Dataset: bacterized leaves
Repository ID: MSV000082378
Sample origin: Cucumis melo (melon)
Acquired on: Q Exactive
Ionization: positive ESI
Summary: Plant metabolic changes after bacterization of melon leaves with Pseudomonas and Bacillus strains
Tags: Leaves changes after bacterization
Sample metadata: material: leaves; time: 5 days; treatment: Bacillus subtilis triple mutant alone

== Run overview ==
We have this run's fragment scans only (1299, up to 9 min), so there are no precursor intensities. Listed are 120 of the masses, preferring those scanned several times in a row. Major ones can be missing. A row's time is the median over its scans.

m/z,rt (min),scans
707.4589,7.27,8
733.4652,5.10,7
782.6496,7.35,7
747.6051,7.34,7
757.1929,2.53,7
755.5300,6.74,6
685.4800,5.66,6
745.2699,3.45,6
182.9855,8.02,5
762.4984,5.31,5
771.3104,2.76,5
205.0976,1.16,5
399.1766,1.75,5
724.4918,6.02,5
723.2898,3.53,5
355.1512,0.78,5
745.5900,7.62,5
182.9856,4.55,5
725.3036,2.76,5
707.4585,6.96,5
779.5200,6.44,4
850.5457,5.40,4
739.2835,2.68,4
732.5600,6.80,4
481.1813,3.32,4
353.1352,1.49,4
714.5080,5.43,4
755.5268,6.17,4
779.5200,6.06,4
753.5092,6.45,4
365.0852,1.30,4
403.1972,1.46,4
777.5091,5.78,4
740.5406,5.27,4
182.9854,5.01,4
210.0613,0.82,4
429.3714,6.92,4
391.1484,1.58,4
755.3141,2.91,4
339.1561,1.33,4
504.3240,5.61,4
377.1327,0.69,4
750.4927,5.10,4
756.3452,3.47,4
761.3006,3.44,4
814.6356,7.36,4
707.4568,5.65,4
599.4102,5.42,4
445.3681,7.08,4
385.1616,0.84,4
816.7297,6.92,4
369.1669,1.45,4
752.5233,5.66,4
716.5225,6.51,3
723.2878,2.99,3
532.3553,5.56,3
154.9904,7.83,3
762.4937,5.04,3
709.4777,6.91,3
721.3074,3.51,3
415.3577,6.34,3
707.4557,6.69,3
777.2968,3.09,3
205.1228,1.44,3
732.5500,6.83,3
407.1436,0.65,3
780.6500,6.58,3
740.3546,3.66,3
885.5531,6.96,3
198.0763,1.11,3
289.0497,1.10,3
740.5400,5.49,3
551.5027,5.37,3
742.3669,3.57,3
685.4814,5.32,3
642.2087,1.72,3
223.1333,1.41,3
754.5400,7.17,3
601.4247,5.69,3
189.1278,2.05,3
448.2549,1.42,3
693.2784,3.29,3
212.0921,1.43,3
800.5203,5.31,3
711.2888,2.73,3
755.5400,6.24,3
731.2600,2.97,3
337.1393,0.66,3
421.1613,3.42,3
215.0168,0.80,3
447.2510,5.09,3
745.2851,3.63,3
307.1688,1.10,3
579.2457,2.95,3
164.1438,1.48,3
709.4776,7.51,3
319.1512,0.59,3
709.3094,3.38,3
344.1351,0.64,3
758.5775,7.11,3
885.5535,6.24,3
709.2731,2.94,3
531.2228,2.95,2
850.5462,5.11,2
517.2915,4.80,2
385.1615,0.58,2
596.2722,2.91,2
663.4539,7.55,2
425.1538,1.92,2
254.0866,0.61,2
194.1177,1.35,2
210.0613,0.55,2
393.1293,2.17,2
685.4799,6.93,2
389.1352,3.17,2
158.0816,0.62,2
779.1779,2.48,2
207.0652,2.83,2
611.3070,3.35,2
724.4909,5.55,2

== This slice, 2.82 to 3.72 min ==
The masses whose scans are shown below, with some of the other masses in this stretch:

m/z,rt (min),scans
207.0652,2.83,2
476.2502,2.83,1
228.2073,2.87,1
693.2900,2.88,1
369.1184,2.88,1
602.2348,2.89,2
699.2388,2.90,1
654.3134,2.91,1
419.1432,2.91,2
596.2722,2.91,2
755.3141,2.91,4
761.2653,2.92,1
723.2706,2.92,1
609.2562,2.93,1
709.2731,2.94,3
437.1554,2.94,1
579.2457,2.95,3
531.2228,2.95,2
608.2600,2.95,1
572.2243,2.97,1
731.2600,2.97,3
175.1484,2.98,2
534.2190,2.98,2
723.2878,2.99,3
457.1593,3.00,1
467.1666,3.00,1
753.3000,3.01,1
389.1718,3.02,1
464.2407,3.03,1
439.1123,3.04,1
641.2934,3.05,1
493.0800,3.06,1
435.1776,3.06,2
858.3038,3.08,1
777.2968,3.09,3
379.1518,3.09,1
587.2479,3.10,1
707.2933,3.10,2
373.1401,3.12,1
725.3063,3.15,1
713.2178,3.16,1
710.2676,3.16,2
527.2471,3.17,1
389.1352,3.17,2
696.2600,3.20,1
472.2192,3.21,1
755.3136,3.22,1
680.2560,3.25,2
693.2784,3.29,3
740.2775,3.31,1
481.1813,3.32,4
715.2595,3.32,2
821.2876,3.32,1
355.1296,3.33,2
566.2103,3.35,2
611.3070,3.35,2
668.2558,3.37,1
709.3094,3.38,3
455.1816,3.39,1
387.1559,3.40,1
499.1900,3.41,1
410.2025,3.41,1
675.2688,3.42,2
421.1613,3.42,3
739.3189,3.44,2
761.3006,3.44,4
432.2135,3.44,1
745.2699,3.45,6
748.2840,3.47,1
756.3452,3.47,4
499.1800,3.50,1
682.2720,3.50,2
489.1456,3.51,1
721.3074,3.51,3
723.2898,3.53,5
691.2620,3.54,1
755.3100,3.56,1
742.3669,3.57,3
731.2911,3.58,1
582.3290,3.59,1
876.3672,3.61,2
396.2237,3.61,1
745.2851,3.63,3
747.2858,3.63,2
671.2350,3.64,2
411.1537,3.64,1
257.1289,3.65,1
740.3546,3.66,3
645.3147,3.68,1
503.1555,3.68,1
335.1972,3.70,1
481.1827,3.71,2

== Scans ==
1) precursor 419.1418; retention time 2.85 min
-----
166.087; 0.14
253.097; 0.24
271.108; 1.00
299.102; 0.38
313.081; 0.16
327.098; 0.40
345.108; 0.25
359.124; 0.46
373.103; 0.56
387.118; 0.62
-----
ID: No annotation.

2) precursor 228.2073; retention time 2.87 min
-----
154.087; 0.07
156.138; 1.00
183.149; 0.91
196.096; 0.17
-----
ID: Tentative composition C12H26N3O+. A better scan would help confirm this. (p = 0.84).
Fragment ions: 156.138 C9H18NO+ (loss of C3H8N2) | 183.149 C10H19N2O+ (loss of C2H7N)

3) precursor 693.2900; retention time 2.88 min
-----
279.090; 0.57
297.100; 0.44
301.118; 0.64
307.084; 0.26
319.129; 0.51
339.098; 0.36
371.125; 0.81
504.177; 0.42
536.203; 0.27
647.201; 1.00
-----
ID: Unknown.

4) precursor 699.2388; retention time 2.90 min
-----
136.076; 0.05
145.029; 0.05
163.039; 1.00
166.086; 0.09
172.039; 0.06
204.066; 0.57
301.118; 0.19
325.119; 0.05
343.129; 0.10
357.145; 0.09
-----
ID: Candidate ion formulas, none certain: C27H44N2O17P+, score 0.08.

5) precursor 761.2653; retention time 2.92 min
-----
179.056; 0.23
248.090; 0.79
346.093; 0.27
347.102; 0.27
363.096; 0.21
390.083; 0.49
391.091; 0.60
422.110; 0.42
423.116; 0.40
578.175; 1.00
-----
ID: Tentative composition C36H42N4NaO13+. This ion alone may not settle the call. (p = 0.61).
Fragment ions: 248.090 C11H15NNaO4+ | 346.093 C17H16NO7+ | 390.083 C18H16NO9+ | 578.175 C27H29N3NaO10+ (loss of C9H13NO3)

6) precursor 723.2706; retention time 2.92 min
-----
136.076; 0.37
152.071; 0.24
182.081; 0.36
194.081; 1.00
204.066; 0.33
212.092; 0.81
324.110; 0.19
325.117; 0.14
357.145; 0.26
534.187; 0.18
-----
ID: Small ions: 136.076 C8H10NO+.

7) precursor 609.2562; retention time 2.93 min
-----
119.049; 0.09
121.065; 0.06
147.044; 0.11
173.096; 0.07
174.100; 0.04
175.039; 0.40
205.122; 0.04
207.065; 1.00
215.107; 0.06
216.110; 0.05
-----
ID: C30H41O13+; most likely C30H40O13 as [M+H]+. No structure assigned. (p = 0.75).
Fragment ions: 119.049 C8H7O+ | 121.065 C8H9O+ | 147.044 C9H7O2+ | 173.096 C12H13O+ | 175.039 C10H7O3+ | 205.122 C13H17O2+ | 207.065 C11H11O4+ | 215.107 C14H15O2+

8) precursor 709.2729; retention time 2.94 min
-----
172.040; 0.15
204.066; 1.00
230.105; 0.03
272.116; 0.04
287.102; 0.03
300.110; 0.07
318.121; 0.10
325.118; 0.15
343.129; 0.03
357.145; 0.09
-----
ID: Tentative composition C35H41N4O12+. (p = 0.58).
Structure candidates for C35H40N4O12 [M+H]+, most likely first: COC(=O)C1C(=O)c2c([nH]c(Cc3[nH]c(C=O)c(C)c3CCO)c2C)C1c1[nH]c(CC2NC(=O)C(C(O)CO)=C2C(=O)O)c(C)c1CCC(=O)O (in silico): 12% | not listed: 88%
Fragment ions: 172.040 C10H6NO2+ | 204.066 C11H10NO3+ | 325.118 C18H17N2O4+ | 357.145 C19H21N2O5+

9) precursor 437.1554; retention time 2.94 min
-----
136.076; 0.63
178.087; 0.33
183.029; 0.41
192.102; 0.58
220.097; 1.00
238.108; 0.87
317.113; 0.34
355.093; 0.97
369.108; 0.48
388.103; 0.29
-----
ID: C20H25N2O9+; most likely C20H24N2O9 as [M+H]+. No structure assigned. (p = 0.78).
Fragment ions: 136.076 C8H10NO+ | 178.087 C10H12NO2+ | 183.029 C8H7O5+ | 192.102 C11H14NO2+ | 220.097 C12H14NO3+ | 238.108 C12H16NO4+ (loss of C8H9NO5) | 317.113 C16H17N2O5+ (loss of C4H8O4) | 355.093 C18H15N2O6+ | 369.108 C19H17N2O6+ | 388.103 C19H18NO8+

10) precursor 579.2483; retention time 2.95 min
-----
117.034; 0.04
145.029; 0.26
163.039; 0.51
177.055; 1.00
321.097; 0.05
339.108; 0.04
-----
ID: Tentative composition C29H39O12+. (p = 0.50).
Fragment ions: 145.029 C9H5O2+ | 163.039 C9H7O3+ | 177.055 C10H9O3+ | 321.097 C16H17O7+

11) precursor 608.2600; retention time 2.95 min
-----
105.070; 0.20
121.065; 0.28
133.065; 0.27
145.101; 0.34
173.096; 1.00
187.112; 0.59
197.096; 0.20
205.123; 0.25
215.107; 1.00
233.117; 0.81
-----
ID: Tentative composition C26H42NO15+. (p = 0.68).
Fragment ions: 105.070 C8H9+ | 121.065 C8H9O+ | 133.065 C9H9O+ | 145.101 C11H13+ | 173.096 C12H13O+ | 187.112 C13H15O+ | 197.096 C14H13O+ | 205.123 C13H17O2+ | 215.107 C14H15O2+ | 233.117 C14H17O3+

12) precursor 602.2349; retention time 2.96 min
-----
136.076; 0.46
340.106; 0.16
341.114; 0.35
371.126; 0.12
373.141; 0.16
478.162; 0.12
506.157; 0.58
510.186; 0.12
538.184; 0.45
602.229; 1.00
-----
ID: Small ions: 136.076 C8H10NO+. Candidate ion formulas, none certain: C29H36N3O11+, score 0.36.

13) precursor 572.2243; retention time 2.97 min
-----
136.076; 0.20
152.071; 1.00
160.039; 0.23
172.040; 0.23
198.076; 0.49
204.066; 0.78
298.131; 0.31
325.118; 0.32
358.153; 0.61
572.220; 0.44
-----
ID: Small ions: 152.071 C8H10NO2+, 136.076 C8H10NO+. Candidate ion formulas, none certain: C28H34N3O10+, score 0.16.

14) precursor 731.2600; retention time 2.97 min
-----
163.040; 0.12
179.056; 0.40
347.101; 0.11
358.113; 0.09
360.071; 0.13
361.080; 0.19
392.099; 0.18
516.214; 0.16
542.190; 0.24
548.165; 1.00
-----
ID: Unknown.

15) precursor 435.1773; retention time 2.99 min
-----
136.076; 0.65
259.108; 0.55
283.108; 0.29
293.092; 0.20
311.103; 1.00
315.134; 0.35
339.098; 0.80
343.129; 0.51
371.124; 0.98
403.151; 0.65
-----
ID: C21H27N2O8+; most likely C21H26N2O8 as [M+H]+. No structure assigned. (p = 0.81).
Fragment ions: 136.076 C8H10NO+ | 259.108 C14H15N2O3+ (loss of C7H12O5) | 283.108 C16H15N2O3+ (loss of C5H12O5) | 315.134 C17H19N2O4+ (loss of C4H8O4) | 339.098 C18H15N2O5+ | 343.129 C18H19N2O5+ (loss of C3H8O3) | 371.124 C19H19N2O6+ | 403.151 C20H23N2O7+ (loss of CH4O)

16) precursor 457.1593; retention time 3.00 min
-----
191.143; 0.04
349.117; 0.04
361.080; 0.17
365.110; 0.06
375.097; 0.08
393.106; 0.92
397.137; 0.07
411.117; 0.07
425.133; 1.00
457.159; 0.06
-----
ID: Elutes with scan 15, and the two masses fit one molecule, C21H26N2O8, as [M+H]+ there and [M+Na]+ here. The ion is then C21H26N2NaO8+.
Fragment ions: 365.110 C18H18N2NaO5+ (loss of C3H8O3) | 397.137 C19H22N2NaO6+ (loss of C2H4O2) | 411.117 C19H20N2NaO7+ (loss of C2H6O) | 425.133 C20H22N2NaO7+ (loss of CH4O) | 457.159 C21H26N2NaO8+ (precursor)

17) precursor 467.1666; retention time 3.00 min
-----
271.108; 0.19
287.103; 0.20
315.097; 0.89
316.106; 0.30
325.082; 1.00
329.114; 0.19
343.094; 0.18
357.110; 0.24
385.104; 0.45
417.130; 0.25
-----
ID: Neutral losses: C6H12O6 to 287.103.

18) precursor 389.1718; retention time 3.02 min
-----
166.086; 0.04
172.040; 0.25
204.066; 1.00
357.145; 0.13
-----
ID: C20H25N2O6+; most likely C20H24N2O6 as [M+H]+. No structure assigned. (p = 0.74).
Fragment ions: 166.086 C9H12NO2+ | 172.040 C10H6NO2+ | 204.066 C11H10NO3+ (loss of C9H15NO3) | 357.145 C19H21N2O5+ (loss of CH4O)

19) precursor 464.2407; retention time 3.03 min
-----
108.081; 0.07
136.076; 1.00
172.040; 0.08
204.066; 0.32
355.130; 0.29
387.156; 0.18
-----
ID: Small ions: 136.076 C8H10NO+, 108.081 C7H10N+.

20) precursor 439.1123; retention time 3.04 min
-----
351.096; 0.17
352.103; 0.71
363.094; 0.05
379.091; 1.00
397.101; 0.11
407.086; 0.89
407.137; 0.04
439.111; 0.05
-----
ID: C20H20N2NaO8+; most likely C20H20N2O8 as [M+Na]+. No structure assigned. This ion alone may not settle the call. (p = 0.87).
Fragment ions: 351.096 C17H16N2NaO5+ (loss of C3H4O3) | 352.103 C16H18NO8+ (loss of C4H2NNa) | 379.091 C18H16N2NaO6+ (loss of C2H4O2) | 397.101 C18H18N2NaO7+ (loss of C2H2O) | 407.086 C19H16N2NaO7+ (loss of CH4O) | 439.111 C20H20N2NaO8+ (precursor)

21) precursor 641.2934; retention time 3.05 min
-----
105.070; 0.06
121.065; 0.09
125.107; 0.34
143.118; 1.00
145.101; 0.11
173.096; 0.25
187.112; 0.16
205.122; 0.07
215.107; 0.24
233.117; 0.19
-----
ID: Small ions: 145.101 C11H13+, 143.118 C7H15N2O+, 125.107 C7H13N2+, 121.065 C8H9O+, 105.070 C8H9+. Candidate ion formulas, none certain: C30H45N2O13+, score 0.37.

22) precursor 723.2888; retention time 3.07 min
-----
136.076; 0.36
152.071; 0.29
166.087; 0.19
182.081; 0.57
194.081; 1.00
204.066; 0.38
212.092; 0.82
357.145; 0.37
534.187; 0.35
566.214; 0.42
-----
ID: Small ions: 152.071 C8H10NO2+, 136.076 C8H10NO+.

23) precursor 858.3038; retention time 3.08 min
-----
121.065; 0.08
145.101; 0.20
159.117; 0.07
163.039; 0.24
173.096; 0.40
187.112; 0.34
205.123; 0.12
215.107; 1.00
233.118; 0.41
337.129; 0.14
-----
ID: Tentative composition C38H52NO21+. (p = 0.73).
Fragment ions: 121.065 C8H9O+ | 145.101 C11H13+ | 159.117 C12H15+ | 163.039 C9H7O3+ | 173.096 C12H13O+ | 187.112 C13H15O+ | 205.123 C13H17O2+ | 215.107 C14H15O2+ | 233.118 C14H17O3+ | 337.129 C17H21O7+

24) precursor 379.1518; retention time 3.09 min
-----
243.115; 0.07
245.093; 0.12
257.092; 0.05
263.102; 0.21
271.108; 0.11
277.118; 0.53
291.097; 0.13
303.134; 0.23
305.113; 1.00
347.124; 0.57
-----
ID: C18H23N2O7+; most likely C18H22N2O7 as [M+H]+. No structure assigned. (p = 0.86).
Fragment ions: 245.093 C13H13N2O3+ (loss of C5H10O4) | 257.092 C14H13N2O3+ (loss of C4H10O4) | 263.102 C13H15N2O4+ (loss of C5H8O3) | 271.108 C15H15N2O3+ (loss of C3H8O4) | 277.118 C14H17N2O4+ (loss of C4H6O3) | 291.097 C14H15N2O5+ (loss of C4H8O2) | 303.134 C16H19N2O4+ (loss of C2H4O3) | 305.113 C15H17N2O5+ (loss of C3H6O2) | 347.124 C17H19N2O6+ (loss of CH4O)

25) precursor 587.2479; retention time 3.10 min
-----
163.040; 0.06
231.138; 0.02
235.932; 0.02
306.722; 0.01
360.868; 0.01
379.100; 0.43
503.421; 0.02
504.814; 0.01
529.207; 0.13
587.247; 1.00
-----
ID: C29H40NaO11+; most likely C29H40O11 as [M+Na]+. No structure assigned. (p = 0.99).
Fragment ions: 163.040 C9H7O3+ | 231.138 C15H19O2+ | 379.100 C16H20NaO9+ | 587.247 C29H40NaO11+ (precursor)

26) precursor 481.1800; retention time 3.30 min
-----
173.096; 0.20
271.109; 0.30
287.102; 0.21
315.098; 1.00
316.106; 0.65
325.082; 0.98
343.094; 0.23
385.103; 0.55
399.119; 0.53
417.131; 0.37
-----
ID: No confident match or formula.

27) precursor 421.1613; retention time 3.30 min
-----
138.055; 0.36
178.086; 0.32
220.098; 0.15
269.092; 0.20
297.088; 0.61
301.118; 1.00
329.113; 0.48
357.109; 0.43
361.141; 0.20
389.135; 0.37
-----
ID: Likely metal adduct ion. (p = 0.59)

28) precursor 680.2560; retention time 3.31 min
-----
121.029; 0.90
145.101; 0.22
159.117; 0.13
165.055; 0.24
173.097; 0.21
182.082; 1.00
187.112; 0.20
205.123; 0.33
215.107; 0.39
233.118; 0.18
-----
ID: Candidate ion formulas, none certain: C32H42NO15+, score 0.75. If right, neutral C32H38O15, [M+NH4]+. If C32H42NO15+: assigned product ions: 233.118 C14H17O3+, 215.107 C14H15O2+, 205.123 C13H17O2+, 187.112 C13H15O+, 182.082 C9H12NO3+, 173.097 C12H13O+, 165.055 C9H9O3+, 159.117 C12H15+, 145.101 C11H13+, 121.029 C7H5O2+.

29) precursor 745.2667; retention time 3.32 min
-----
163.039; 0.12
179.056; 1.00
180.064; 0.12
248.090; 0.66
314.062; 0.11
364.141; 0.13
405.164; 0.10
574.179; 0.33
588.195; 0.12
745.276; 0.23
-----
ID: Candidate ion formulas, none certain: C32H45N2O18+, score 0.10.

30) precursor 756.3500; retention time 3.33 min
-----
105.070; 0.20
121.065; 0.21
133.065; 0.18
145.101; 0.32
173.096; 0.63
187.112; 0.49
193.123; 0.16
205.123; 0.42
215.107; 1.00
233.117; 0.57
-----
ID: Tentative composition C36H54NO16+. (p = 0.57).
Fragment ions: 105.070 C8H9+ | 121.065 C8H9O+ | 133.065 C9H9O+ | 145.101 C11H13+ | 173.096 C12H13O+ | 187.112 C13H15O+ | 193.123 C12H17O2+ | 205.123 C13H17O2+ | 215.107 C14H15O2+ | 233.117 C14H17O3+

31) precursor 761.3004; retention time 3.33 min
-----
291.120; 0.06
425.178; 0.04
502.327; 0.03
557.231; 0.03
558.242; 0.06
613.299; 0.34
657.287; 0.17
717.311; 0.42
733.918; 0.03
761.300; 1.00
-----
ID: C36H50NaO16+; most likely C36H50O16 as [M+Na]+. No structure assigned. (p = 0.87).
Fragment ions: 291.120 C14H20NaO5+ | 425.178 C19H30NaO9+ | 558.242 C28H39NaO10+• | 657.287 C33H46NaO12+ (loss of C3H4O4) | 717.311 C35H50NaO14+ (loss of CO2) | 761.300 C36H50NaO16+ (precursor)

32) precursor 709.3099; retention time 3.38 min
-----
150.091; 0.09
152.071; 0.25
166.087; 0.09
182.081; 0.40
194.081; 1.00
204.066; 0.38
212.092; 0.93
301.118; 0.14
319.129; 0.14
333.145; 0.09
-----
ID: Small ions: 152.071 C8H10NO2+, 150.091 C9H12NO+.

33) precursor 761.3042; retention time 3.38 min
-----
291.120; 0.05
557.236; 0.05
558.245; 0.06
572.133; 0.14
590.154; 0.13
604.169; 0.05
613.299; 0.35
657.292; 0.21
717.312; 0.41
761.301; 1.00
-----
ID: C36H50NaO16+; most likely C36H50O16 as [M+Na]+. No structure assigned. (p = 0.84).
Fragment ions: 291.120 C14H20NaO5+ | 557.236 C28H38NaO10+ | 572.133 C22H29NaO16+• | 657.292 C35H45O12+ | 717.312 C35H50NaO14+ (loss of CO2) | 761.301 C36H50NaO16+ (precursor)

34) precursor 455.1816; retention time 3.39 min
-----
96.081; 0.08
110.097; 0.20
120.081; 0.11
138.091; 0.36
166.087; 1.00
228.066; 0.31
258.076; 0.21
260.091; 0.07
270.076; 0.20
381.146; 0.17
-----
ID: C24H27N2O7+; most likely C24H26N2O7 as [M+H]+. No structure assigned. (p = 0.98). Class: Quinolines and derivatives.
Fragment ions: 96.081 C6H10N+ | 110.097 C7H12N+ | 120.081 C8H10N+ | 138.091 C8H12NO+ | 166.087 C9H12NO2+ | 228.066 C13H10NO3+ | 258.076 C14H12NO4+ (loss of C10H15NO3) | 260.091 C14H14NO4+ (loss of C10H13NO3) | 270.076 C15H12NO4+ (loss of C9H15NO3) | 381.146 C21H21N2O5+ (loss of C3H6O2)

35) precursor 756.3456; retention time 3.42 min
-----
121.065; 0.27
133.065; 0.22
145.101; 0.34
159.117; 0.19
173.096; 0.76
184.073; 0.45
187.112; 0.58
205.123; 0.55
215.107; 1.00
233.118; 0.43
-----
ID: Appears at about the same time as scan 31, and together they fit one molecule, C36H50O16, as [M+Na]+ there and [M+NH4]+ here. From this scan alone: Candidate ion formulas, none certain: C36H54NO16+, score 0.69. If right, neutral C36H50O16, [M+NH4]+. If C36H54NO16+: assigned product ions: 233.118 C14H17O3+, 215.107 C14H15O2+, 205.123 C13H17O2+, 187.112 C13H15O+, 173.096 C12H13O+, 159.117 C12H15+, 145.101 C11H13+, 133.065 C9H9O+, 121.065 C8H9O+.

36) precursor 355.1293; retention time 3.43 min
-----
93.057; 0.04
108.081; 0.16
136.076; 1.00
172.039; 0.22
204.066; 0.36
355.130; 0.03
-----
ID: Candidate ion formulas, none certain: C19H19N2O5+, score 0.89. If right, neutral C19H18N2O5, [M+H]+. If C19H19N2O5+: fragment formulas: 204.066 C11H10NO3+, 172.039 C10H6NO2+, 136.076 C8H10NO+, 108.081 C7H10N+.

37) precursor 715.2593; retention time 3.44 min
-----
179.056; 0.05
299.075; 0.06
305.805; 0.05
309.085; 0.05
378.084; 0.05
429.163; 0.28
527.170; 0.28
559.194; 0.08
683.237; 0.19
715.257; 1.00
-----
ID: Tentative composition C35H40N4NaO11+. (p = 0.50).
Fragment ions: 179.056 C7H7N4O2+ | 683.237 C34H36N4NaO10+ (loss of CH4O) | 715.257 C35H40N4NaO11+ (precursor)

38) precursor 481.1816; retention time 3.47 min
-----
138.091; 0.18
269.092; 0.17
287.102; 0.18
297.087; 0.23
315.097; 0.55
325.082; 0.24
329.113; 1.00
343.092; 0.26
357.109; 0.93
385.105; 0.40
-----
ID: Small ions: 138.091 C8H12NO+.

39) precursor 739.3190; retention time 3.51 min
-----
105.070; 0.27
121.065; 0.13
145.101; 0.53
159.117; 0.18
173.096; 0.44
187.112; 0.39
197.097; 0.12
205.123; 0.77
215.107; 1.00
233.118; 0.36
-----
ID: Elutes with scan 31, and the two masses fit one molecule, C36H50O16, as [M+Na]+ there and [M+H]+ here. That would make the ion C36H51O16+.
Fragment ions: 105.070 C8H9+ | 121.065 C8H9O+ | 145.101 C11H13+ | 159.117 C12H15+ | 173.096 C12H13O+ | 187.112 C13H15O+ | 197.097 C14H13O+ | 205.123 C13H17O2+ | 215.107 C14H15O2+ | 233.118 C14H17O3+

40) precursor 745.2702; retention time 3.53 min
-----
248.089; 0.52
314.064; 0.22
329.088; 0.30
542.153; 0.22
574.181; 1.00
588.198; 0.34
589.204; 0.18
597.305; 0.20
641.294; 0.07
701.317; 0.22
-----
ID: Tentative composition C36H42N4NaO12+. This ion alone may not settle the call. (p = 0.79).
Fragment ions: 248.089 C11H15NNaO4+ | 542.153 C27H25N3NaO8+

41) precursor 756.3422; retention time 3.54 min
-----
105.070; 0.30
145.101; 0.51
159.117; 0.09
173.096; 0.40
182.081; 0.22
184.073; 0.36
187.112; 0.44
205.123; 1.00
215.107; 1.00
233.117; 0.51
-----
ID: This mass peaks at the same time as that of scan 31, and together they fit one molecule, C36H50O16, as [M+Na]+ there and [M+NH4]+ here. Going by this scan only: Small ions: 159.117 C12H15+, 145.101 C11H13+, 105.070 C8H9+. Candidate ion formulas, none certain: C36H54NO16+, score 0.13.

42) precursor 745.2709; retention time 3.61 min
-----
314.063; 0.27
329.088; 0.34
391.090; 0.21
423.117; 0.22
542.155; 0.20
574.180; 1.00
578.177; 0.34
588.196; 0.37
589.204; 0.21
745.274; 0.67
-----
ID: Tentative composition C36H42N4NaO12+. This ion alone may not settle the call. (p = 0.84).
Fragment ions: 574.180 C28H29N3NaO9+ (loss of C8H13NO3) | 745.274 C36H42N4NaO12+ (precursor)

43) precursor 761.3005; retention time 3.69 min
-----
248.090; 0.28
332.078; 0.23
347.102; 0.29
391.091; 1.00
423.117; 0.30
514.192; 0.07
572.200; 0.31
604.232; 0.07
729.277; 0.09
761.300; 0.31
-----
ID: Tentative composition C36H50NaO16+. A better scan would help confirm this.

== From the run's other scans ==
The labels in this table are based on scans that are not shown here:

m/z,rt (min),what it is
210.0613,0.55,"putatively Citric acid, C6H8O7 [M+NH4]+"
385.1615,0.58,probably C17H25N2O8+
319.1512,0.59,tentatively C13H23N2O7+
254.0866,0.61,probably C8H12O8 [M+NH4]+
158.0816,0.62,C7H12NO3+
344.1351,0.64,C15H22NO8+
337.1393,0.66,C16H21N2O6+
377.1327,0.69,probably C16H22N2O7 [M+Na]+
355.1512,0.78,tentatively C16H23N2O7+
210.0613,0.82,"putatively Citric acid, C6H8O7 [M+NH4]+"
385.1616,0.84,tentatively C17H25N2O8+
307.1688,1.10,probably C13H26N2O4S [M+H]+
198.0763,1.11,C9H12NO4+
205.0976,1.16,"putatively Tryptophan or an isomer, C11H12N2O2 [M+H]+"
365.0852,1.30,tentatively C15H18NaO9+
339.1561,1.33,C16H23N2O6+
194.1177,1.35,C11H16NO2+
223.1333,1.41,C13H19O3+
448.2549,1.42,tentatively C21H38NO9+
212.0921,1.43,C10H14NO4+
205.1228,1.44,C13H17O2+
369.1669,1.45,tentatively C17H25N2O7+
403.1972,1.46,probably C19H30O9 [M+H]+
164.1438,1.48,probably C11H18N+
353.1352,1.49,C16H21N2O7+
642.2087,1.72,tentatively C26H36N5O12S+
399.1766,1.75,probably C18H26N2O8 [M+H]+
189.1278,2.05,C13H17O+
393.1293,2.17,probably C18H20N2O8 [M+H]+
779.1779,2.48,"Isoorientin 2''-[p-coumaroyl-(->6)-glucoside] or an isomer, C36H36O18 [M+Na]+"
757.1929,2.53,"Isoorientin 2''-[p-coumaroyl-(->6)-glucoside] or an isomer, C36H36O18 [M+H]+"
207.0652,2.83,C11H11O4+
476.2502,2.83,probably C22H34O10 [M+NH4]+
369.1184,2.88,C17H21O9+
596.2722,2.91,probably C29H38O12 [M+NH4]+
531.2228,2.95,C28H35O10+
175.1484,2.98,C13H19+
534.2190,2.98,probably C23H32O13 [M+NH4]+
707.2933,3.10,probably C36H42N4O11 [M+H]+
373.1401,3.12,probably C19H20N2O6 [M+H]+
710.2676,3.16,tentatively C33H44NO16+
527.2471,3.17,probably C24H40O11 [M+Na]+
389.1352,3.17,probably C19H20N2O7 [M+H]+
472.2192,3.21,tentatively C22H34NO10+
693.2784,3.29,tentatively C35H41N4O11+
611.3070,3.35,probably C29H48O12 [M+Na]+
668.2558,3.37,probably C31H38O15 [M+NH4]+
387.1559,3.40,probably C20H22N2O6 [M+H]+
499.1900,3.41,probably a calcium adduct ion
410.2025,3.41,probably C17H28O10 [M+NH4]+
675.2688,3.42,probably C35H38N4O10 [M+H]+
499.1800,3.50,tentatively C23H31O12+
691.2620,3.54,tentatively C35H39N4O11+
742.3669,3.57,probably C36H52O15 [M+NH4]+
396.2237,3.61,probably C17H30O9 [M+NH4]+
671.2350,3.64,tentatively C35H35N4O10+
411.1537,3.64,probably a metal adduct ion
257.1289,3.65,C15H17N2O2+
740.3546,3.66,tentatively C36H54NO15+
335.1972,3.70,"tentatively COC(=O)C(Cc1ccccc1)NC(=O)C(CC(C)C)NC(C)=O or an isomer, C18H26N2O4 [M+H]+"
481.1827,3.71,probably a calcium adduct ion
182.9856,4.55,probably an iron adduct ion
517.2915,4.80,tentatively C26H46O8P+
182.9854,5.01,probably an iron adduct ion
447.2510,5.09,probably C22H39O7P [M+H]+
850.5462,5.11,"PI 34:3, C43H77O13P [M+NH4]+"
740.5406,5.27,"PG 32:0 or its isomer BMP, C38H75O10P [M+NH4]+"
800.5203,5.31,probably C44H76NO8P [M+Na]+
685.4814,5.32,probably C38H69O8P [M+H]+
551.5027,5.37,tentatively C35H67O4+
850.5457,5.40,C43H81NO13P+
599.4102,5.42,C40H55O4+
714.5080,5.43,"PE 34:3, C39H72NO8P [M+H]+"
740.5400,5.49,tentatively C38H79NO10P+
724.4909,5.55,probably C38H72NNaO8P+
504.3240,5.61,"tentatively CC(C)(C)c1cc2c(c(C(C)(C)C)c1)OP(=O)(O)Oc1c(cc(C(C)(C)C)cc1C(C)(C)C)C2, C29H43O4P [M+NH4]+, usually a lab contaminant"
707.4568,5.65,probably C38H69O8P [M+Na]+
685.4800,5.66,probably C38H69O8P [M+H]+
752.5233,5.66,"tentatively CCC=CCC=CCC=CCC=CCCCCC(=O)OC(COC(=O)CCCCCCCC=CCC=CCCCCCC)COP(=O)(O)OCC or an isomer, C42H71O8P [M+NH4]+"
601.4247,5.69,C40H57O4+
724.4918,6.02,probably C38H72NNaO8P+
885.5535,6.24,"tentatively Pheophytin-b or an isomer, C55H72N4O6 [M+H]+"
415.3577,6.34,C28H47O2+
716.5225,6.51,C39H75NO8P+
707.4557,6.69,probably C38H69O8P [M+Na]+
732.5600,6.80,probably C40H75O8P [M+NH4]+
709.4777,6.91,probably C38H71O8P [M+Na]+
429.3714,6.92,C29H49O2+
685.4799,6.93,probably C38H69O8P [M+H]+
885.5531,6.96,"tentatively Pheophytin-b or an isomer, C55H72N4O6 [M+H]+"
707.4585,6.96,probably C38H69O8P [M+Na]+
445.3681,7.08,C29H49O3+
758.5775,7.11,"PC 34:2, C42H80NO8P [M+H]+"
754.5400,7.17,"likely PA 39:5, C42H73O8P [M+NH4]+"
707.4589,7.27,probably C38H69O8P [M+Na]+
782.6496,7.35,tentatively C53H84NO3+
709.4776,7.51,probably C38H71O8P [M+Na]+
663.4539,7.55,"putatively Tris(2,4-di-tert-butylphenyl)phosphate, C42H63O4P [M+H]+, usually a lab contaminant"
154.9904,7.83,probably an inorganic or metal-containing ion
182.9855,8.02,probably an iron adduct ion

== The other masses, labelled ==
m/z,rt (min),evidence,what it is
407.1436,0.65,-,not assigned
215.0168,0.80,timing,probably [M+Na]+ of the molecule that gives 210.0613 (putatively Citric acid)
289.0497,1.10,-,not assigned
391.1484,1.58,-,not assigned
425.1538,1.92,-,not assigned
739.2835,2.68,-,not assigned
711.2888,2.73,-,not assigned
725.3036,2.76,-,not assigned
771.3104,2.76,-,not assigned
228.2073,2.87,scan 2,tentatively C12H26N3O+
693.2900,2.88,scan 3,not assigned
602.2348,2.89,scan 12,not assigned
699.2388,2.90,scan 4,not assigned
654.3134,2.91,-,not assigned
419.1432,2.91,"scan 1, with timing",probably [M+H-H2O]+ of the molecule that gives 437.1554 (C20H24N2O9)
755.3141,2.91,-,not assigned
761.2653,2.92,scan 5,tentatively C36H42N4NaO13+
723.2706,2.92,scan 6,not assigned
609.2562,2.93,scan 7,probably C30H40O13 [M+H]+
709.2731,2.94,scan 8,tentatively C35H41N4O12+
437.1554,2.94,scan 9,probably C20H24N2O9 [M+H]+
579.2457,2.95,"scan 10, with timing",probably [M+H]+ of the molecule that gives 596.2722 (C29H38O12)
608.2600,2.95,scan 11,tentatively C26H42NO15+
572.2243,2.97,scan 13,not assigned
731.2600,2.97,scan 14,not assigned
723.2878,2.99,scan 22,not assigned
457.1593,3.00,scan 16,probably C21H26N2O8 [M+Na]+
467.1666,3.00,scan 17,not assigned
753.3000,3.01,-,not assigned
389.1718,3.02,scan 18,probably C20H24N2O6 [M+H]+
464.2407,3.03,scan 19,not assigned
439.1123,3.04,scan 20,probably C20H20N2O8 [M+Na]+
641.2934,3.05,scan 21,not assigned
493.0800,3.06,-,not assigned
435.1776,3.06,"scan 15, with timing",probably [M+H]+ of the molecule that gives 457.1593 (C21H26N2O8)
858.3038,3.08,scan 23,tentatively C38H52NO21+
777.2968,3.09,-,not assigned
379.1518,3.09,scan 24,probably C18H22N2O7 [M+H]+
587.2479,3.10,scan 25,probably C29H40O11 [M+Na]+
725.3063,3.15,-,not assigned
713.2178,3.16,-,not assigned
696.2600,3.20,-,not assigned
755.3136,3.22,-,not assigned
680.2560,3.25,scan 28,not assigned
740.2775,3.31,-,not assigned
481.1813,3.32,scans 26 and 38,not assigned
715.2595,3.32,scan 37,tentatively C35H40N4NaO11+
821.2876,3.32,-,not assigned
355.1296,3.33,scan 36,not assigned
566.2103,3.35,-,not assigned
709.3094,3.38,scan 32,not assigned
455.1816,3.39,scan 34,probably C24H26N2O7 [M+H]+
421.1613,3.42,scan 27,probably a metal adduct ion
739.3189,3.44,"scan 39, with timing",probably [M+H]+ of the molecule that gives 761.3006 (C36H50O16)
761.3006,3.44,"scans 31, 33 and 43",probably C36H50O16 [M+Na]+
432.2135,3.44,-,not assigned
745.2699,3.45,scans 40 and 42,tentatively C36H42N4NaO12+
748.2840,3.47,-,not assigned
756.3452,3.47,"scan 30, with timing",probably [M+NH4]+ of the molecule that gives 761.3006 (C36H50O16)
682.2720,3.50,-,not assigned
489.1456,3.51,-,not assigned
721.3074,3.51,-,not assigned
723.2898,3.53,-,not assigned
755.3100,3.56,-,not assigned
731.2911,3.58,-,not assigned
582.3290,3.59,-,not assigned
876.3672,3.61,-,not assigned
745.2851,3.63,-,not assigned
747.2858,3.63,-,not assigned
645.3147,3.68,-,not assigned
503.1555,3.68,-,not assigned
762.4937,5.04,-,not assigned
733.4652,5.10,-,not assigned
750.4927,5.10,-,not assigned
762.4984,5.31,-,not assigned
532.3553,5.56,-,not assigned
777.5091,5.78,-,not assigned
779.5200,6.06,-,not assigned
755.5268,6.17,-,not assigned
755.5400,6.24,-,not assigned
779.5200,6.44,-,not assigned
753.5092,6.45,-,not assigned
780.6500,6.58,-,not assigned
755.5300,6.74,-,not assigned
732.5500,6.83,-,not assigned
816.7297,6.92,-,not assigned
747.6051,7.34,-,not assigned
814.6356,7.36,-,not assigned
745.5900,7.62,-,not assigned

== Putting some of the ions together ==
- At 0.82 min, 2 masses probably come from one molecule, putatively Citric acid (C6H8O7): 210.0613 [M+NH4]+ and 215.0168 [M+Na]+.
- At 2.91 min, 2 masses probably come from one molecule, C29H38O12: 596.2722 [M+NH4]+ and 579.2457 [M+H]+.
- At 2.94 min, 2 masses probably come from one molecule, C20H24N2O9: 437.1554 [M+H]+ and 419.1432 [M+H-H2O]+.
- At 3.00 min, 2 masses probably come from one molecule, C21H26N2O8: 457.1593 [M+Na]+ and 435.1776 [M+H]+.
- At 3.44 min, 3 masses probably come from one molecule, C36H50O16: 761.3006 [M+Na]+, 739.3189 [M+H]+ and 756.3452 [M+NH4]+.